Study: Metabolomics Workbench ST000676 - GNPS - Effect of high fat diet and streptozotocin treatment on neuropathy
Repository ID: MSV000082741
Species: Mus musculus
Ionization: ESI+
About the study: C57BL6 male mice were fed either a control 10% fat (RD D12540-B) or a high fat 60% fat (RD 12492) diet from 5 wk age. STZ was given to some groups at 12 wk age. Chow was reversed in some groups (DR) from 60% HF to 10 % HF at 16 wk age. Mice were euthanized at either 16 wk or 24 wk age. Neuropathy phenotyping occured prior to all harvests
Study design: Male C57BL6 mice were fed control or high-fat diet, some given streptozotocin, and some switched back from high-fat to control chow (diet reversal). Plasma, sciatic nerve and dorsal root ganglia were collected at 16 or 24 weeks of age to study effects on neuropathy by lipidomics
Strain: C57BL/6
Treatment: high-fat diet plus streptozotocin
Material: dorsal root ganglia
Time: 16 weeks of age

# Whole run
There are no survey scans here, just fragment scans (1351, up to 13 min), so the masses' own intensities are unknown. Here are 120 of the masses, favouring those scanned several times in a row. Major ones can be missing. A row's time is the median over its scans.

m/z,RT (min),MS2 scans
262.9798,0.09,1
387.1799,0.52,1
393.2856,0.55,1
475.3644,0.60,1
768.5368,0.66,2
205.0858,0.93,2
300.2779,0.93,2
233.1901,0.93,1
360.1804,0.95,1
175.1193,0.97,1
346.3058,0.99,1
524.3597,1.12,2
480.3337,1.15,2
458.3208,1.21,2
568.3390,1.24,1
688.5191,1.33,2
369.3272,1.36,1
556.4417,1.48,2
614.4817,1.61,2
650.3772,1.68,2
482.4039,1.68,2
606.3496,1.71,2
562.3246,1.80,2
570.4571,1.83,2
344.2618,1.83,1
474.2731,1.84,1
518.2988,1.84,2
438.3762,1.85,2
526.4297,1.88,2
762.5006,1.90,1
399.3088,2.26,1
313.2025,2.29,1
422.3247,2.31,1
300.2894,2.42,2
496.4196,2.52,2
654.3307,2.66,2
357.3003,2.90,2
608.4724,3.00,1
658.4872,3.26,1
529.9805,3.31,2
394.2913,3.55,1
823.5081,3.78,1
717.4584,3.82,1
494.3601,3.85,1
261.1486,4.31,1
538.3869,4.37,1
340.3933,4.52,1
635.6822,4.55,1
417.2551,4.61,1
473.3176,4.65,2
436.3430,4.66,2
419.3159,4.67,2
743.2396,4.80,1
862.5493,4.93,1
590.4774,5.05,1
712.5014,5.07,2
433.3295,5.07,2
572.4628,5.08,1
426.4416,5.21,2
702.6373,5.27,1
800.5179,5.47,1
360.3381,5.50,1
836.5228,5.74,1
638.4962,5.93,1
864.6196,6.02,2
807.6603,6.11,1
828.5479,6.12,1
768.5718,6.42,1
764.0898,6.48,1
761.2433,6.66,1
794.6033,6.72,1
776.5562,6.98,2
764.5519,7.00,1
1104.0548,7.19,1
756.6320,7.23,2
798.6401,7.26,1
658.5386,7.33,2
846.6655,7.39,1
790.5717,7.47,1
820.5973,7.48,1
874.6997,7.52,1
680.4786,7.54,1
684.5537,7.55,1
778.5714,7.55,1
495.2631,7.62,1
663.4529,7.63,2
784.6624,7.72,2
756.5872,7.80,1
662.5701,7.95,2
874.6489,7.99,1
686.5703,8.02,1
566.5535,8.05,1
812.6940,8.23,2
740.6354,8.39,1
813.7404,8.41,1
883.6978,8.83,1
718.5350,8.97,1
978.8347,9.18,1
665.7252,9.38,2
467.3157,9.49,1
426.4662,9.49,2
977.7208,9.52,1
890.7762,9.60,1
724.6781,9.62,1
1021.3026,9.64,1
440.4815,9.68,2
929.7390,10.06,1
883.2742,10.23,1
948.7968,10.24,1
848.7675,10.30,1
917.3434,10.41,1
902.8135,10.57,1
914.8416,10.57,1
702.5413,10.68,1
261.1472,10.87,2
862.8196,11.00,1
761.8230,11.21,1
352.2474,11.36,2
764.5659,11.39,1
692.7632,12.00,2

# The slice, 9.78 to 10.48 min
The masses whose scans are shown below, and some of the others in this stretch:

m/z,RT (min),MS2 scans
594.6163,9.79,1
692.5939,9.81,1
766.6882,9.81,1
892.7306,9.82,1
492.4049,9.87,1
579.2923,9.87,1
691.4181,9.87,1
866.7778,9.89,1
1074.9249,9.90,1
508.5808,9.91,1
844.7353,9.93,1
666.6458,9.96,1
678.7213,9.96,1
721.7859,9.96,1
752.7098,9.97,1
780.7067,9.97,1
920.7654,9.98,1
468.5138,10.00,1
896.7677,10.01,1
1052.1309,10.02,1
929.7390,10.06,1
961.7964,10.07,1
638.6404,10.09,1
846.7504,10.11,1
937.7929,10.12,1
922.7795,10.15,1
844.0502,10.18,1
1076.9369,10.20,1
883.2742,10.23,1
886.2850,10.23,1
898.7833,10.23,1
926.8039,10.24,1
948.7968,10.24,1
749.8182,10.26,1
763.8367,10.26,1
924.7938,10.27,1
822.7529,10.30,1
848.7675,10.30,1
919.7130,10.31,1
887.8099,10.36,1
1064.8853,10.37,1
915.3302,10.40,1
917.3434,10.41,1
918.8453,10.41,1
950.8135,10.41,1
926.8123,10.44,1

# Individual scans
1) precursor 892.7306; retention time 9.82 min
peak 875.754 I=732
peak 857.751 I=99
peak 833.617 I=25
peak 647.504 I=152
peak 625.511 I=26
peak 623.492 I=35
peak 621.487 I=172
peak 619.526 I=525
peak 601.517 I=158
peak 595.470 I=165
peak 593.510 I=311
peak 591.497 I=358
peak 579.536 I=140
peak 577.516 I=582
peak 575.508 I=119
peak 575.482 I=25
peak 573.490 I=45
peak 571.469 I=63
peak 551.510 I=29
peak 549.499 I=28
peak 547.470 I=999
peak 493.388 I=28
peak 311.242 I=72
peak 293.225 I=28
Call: Ion formula probably C57H98NO6+.
Peak assignments:
  647.504 = C43H67O4+
  621.487 = C41H65O4+
  619.526 = C39H71O5+
  601.517 = C39H69O4+
  595.470 = C39H63O4+
  593.510 = C37H69O5+
  591.497 = C37H67O5+
  579.536 = C37H71O4+
  577.516 = C37H69O4+
  573.490 = C37H65O4+
  571.469 = C37H63O4+
  547.470 = C35H63O4+

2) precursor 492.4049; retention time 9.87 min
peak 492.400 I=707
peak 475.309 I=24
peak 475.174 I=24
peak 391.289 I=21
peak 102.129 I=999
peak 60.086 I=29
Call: Small ions: 102.129 C6H16N+. Formula candidates: C30H54NO4+, score 0.40. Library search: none.

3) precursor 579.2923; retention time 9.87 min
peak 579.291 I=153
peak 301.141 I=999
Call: Ion formula probably C32H44NaO8+. This scan alone may not settle the call.
Peak assignments:
  579.291 = C32H44NaO8+ precursor
  301.141 = C16H22NaO4+

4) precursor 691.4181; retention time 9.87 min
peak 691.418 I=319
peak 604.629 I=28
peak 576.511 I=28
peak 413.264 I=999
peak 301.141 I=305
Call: Ion formula probably C40H60NaO8+.
Peak assignments:
  691.418 = C40H60NaO8+ precursor
  413.264 = C24H38NaO4+
  301.141 = C16H22NaO4+

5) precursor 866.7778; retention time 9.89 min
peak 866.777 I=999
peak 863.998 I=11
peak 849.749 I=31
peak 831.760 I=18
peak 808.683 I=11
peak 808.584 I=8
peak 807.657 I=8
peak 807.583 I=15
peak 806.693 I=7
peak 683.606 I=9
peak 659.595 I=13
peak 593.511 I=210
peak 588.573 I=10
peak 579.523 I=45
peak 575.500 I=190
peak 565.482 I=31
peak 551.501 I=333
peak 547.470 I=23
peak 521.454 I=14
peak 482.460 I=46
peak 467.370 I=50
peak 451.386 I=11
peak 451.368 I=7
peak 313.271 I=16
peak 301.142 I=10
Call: Ion formula probably C53H104NO7+.
Peak assignments:
  866.777 = C53H104NO7+ precursor
  849.749 = C53H101O7+ loss of NH3
  593.511 = C37H69O5+
  565.482 = C35H65O5+
  551.501 = C35H67O4+
  521.454 = C33H61O4+
  482.460 = C30H60NO3+
  313.271 = C19H37O3+

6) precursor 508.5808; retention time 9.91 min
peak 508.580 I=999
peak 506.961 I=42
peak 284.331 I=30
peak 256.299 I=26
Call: Composition C35H74N+; not identified further.
Chance of each structure:
  N-hexadecyl-N-methyloctadecan-1-amine, CCCCCCCCCCCCCCCCCCN(C)CCCCCCCCCCCCCCCC as [M+H]+, p=0.33
  heptadecyl-hexadecyl-dimethylazanium, CCCCCCCCCCCCCCCCC[N+](C)(C)CCCCCCCCCCCCCCCC as [M]+, p=0.04
  none of these, p=0.63
Peak assignments:
  508.580 = C35H74N+ precursor
  284.331 = C19H42N+
  256.299 = C17H38N+

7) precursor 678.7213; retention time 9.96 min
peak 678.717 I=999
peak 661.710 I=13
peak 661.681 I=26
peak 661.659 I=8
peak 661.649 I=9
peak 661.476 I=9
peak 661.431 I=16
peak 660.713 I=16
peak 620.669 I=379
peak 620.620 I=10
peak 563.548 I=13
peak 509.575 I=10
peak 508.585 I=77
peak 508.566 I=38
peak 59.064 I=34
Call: Likely inorganic or metal-containing ion.

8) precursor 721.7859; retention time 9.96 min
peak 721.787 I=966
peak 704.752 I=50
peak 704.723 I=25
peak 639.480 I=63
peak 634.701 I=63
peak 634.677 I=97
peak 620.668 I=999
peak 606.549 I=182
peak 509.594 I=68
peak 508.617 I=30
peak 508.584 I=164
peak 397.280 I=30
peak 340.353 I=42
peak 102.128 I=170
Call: Small ions: 102.128 C6H16N+. Formula candidates: C48H101N2O+, score 0.13. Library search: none.

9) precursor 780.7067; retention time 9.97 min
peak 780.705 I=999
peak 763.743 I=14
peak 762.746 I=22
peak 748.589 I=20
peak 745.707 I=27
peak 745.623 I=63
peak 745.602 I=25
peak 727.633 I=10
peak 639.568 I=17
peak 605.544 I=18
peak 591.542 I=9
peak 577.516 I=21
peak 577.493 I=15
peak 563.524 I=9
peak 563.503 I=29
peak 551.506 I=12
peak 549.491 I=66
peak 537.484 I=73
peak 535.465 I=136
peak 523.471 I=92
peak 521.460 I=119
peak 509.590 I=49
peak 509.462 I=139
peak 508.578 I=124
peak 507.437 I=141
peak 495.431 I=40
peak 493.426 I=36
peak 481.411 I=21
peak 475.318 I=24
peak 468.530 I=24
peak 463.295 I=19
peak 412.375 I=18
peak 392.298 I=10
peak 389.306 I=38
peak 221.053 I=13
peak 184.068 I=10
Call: Composition C48H94NO6+; not identified further. This scan alone may not settle the call.

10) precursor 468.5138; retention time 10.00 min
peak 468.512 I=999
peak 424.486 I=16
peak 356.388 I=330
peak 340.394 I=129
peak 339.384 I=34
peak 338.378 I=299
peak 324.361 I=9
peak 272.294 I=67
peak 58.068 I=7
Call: C31H66NO+; most likely C31H66NO as [M]+. No structure assigned.
Peak assignments:
  468.512 = C31H66NO+ precursor
  424.486 = C29H62N+ loss of C2H4O
  356.388 = C23H50NO+
  340.394 = C23H50N+
  338.378 = C23H48N+
  272.294 = C17H38NO+

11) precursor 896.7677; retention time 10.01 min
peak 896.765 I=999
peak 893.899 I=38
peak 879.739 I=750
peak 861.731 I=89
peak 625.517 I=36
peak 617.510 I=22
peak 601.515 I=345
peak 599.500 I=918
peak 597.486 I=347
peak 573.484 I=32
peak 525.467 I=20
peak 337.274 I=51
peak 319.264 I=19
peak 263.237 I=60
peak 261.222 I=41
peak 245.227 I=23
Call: Lipid: TG 54:6 (C57H98O6, [M+NH4]+). Sum composition; the individual chains are not resolved.
Peak assignments:
  896.765 = C57H102NO6+ precursor
  879.739 = C57H99O6+ loss of NH3
  861.731 = C57H97O5+ loss of H2O + NH3
  601.515 = C39H69O4+
  599.500 = C39H67O4+
  597.486 = C39H65O4+
  337.274 = C21H37O3+
  263.237 = C18H31O+
  261.222 = C18H29O+

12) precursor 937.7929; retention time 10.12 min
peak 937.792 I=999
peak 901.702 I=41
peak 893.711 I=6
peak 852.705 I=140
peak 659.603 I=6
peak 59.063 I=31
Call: Ion formula probably C59H105N2O6+. This ion alone may not settle the call.
Peak assignments:
  937.792 = C59H105N2O6+ precursor
  852.705 = C54H94NO6+ loss of C5H11N
  659.603 = C43H79O4+

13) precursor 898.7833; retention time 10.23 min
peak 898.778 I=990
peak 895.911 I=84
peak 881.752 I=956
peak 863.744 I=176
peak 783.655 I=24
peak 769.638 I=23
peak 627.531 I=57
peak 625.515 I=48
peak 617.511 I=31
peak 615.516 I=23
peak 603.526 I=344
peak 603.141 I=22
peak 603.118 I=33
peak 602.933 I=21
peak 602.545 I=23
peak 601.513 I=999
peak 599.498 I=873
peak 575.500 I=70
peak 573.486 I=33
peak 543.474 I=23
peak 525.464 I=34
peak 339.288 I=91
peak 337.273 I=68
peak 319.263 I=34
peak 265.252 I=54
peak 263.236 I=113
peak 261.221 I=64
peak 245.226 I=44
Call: Composition C57H104NO6+; not identified further.

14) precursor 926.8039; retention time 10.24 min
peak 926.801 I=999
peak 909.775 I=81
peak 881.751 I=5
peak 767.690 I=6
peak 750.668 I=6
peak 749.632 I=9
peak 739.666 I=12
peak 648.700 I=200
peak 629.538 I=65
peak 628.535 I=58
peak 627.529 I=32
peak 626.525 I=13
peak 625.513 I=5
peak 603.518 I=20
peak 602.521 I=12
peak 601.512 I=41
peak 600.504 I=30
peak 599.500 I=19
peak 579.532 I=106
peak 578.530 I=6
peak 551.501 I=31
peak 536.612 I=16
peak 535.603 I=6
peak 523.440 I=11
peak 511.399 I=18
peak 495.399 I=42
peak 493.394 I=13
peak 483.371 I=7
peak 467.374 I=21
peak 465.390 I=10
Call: Ion formula probably C59H106NO6+. Likely class: Glycerolipids. What was isolated is the M+2 isotope of that ion.

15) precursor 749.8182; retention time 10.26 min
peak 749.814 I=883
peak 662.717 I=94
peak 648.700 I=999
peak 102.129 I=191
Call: Small ions: 102.129 C6H16N+. Formula candidates: C50H105N2O+, score 0.16. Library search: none.

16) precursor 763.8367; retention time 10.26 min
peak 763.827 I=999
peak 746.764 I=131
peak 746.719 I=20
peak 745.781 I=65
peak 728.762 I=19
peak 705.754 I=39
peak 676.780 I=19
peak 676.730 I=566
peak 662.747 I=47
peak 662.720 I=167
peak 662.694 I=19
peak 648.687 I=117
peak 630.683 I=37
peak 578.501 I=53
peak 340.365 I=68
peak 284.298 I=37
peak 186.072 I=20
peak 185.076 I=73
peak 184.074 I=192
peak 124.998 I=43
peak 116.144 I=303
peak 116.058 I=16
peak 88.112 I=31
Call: Small ions: 116.144 C7H18N+, 88.112 C5H14N+. No formula scored well. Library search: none.

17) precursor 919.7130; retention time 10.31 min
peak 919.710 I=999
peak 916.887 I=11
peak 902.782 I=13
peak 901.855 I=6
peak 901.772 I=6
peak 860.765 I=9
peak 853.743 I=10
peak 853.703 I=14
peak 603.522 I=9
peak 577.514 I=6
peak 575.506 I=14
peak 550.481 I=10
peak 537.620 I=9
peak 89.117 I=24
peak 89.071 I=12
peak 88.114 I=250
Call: Ion formula probably C57H100KO6+. This ion alone may not settle the call.

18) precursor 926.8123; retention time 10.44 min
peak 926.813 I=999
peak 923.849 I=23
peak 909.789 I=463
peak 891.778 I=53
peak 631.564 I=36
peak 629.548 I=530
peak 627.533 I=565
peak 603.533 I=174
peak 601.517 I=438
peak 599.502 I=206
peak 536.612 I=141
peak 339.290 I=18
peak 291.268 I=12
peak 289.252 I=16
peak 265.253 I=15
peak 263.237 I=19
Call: Composition C59H108NO6+; not identified further. Likely class: Glycerolipids.
Peak assignments:
  926.813 = C59H108NO6+ precursor
  909.789 = C59H105O6+ loss of NH3
  891.778 = C59H103O5+ loss of H2O + NH3
  631.564 = C41H75O4+
  629.548 = C41H73O4+
  627.533 = C41H71O4+
  603.533 = C39H71O4+
  601.517 = C39H69O4+
  599.502 = C39H67O4+
  536.612 = C37H78N+

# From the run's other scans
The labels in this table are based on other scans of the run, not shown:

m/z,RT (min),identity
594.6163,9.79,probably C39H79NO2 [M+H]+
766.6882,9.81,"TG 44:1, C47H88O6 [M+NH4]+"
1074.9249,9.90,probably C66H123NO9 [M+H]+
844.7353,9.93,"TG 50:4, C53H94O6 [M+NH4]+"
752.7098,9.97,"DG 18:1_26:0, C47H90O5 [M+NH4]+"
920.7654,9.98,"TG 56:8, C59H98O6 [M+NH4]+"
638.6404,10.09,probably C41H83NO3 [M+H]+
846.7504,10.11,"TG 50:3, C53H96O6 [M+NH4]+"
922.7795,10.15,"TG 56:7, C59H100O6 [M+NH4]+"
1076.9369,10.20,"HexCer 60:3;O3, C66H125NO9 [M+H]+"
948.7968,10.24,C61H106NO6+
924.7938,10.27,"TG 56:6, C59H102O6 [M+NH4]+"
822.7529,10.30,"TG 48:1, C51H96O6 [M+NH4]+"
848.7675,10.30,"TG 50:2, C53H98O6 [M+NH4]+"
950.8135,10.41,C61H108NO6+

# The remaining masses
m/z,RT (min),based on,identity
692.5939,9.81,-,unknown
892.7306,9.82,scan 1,tentatively C57H98NO6+
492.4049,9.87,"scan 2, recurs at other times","unknown (perhaps background, or a peak's tail)"
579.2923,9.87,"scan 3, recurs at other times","tentatively C32H44NaO8+ (perhaps background, or a peak's tail)"
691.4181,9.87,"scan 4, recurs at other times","tentatively C40H60NaO8+ (perhaps background, or a peak's tail)"
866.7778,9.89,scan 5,tentatively C53H104NO7+
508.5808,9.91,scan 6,C35H74N+
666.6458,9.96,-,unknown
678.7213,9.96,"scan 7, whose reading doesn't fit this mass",unknown
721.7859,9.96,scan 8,unknown
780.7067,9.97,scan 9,probably C48H94NO6+
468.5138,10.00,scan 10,probably C31H66NO [M]+
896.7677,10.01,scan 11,"TG 54:6, C57H98O6 [M+NH4]+"
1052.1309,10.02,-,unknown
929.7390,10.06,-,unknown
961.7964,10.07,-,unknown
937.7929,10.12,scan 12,tentatively C59H105N2O6+
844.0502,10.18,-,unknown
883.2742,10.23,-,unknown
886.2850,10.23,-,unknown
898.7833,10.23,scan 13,probably C57H104NO6+
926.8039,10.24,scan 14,perhaps an isotope peak of C59H106NO6+
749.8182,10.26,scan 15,unknown
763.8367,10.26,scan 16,unknown
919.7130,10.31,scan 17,tentatively C57H100KO6+
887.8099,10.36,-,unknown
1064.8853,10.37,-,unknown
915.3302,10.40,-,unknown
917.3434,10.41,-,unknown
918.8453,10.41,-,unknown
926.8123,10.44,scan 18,C59H108NO6+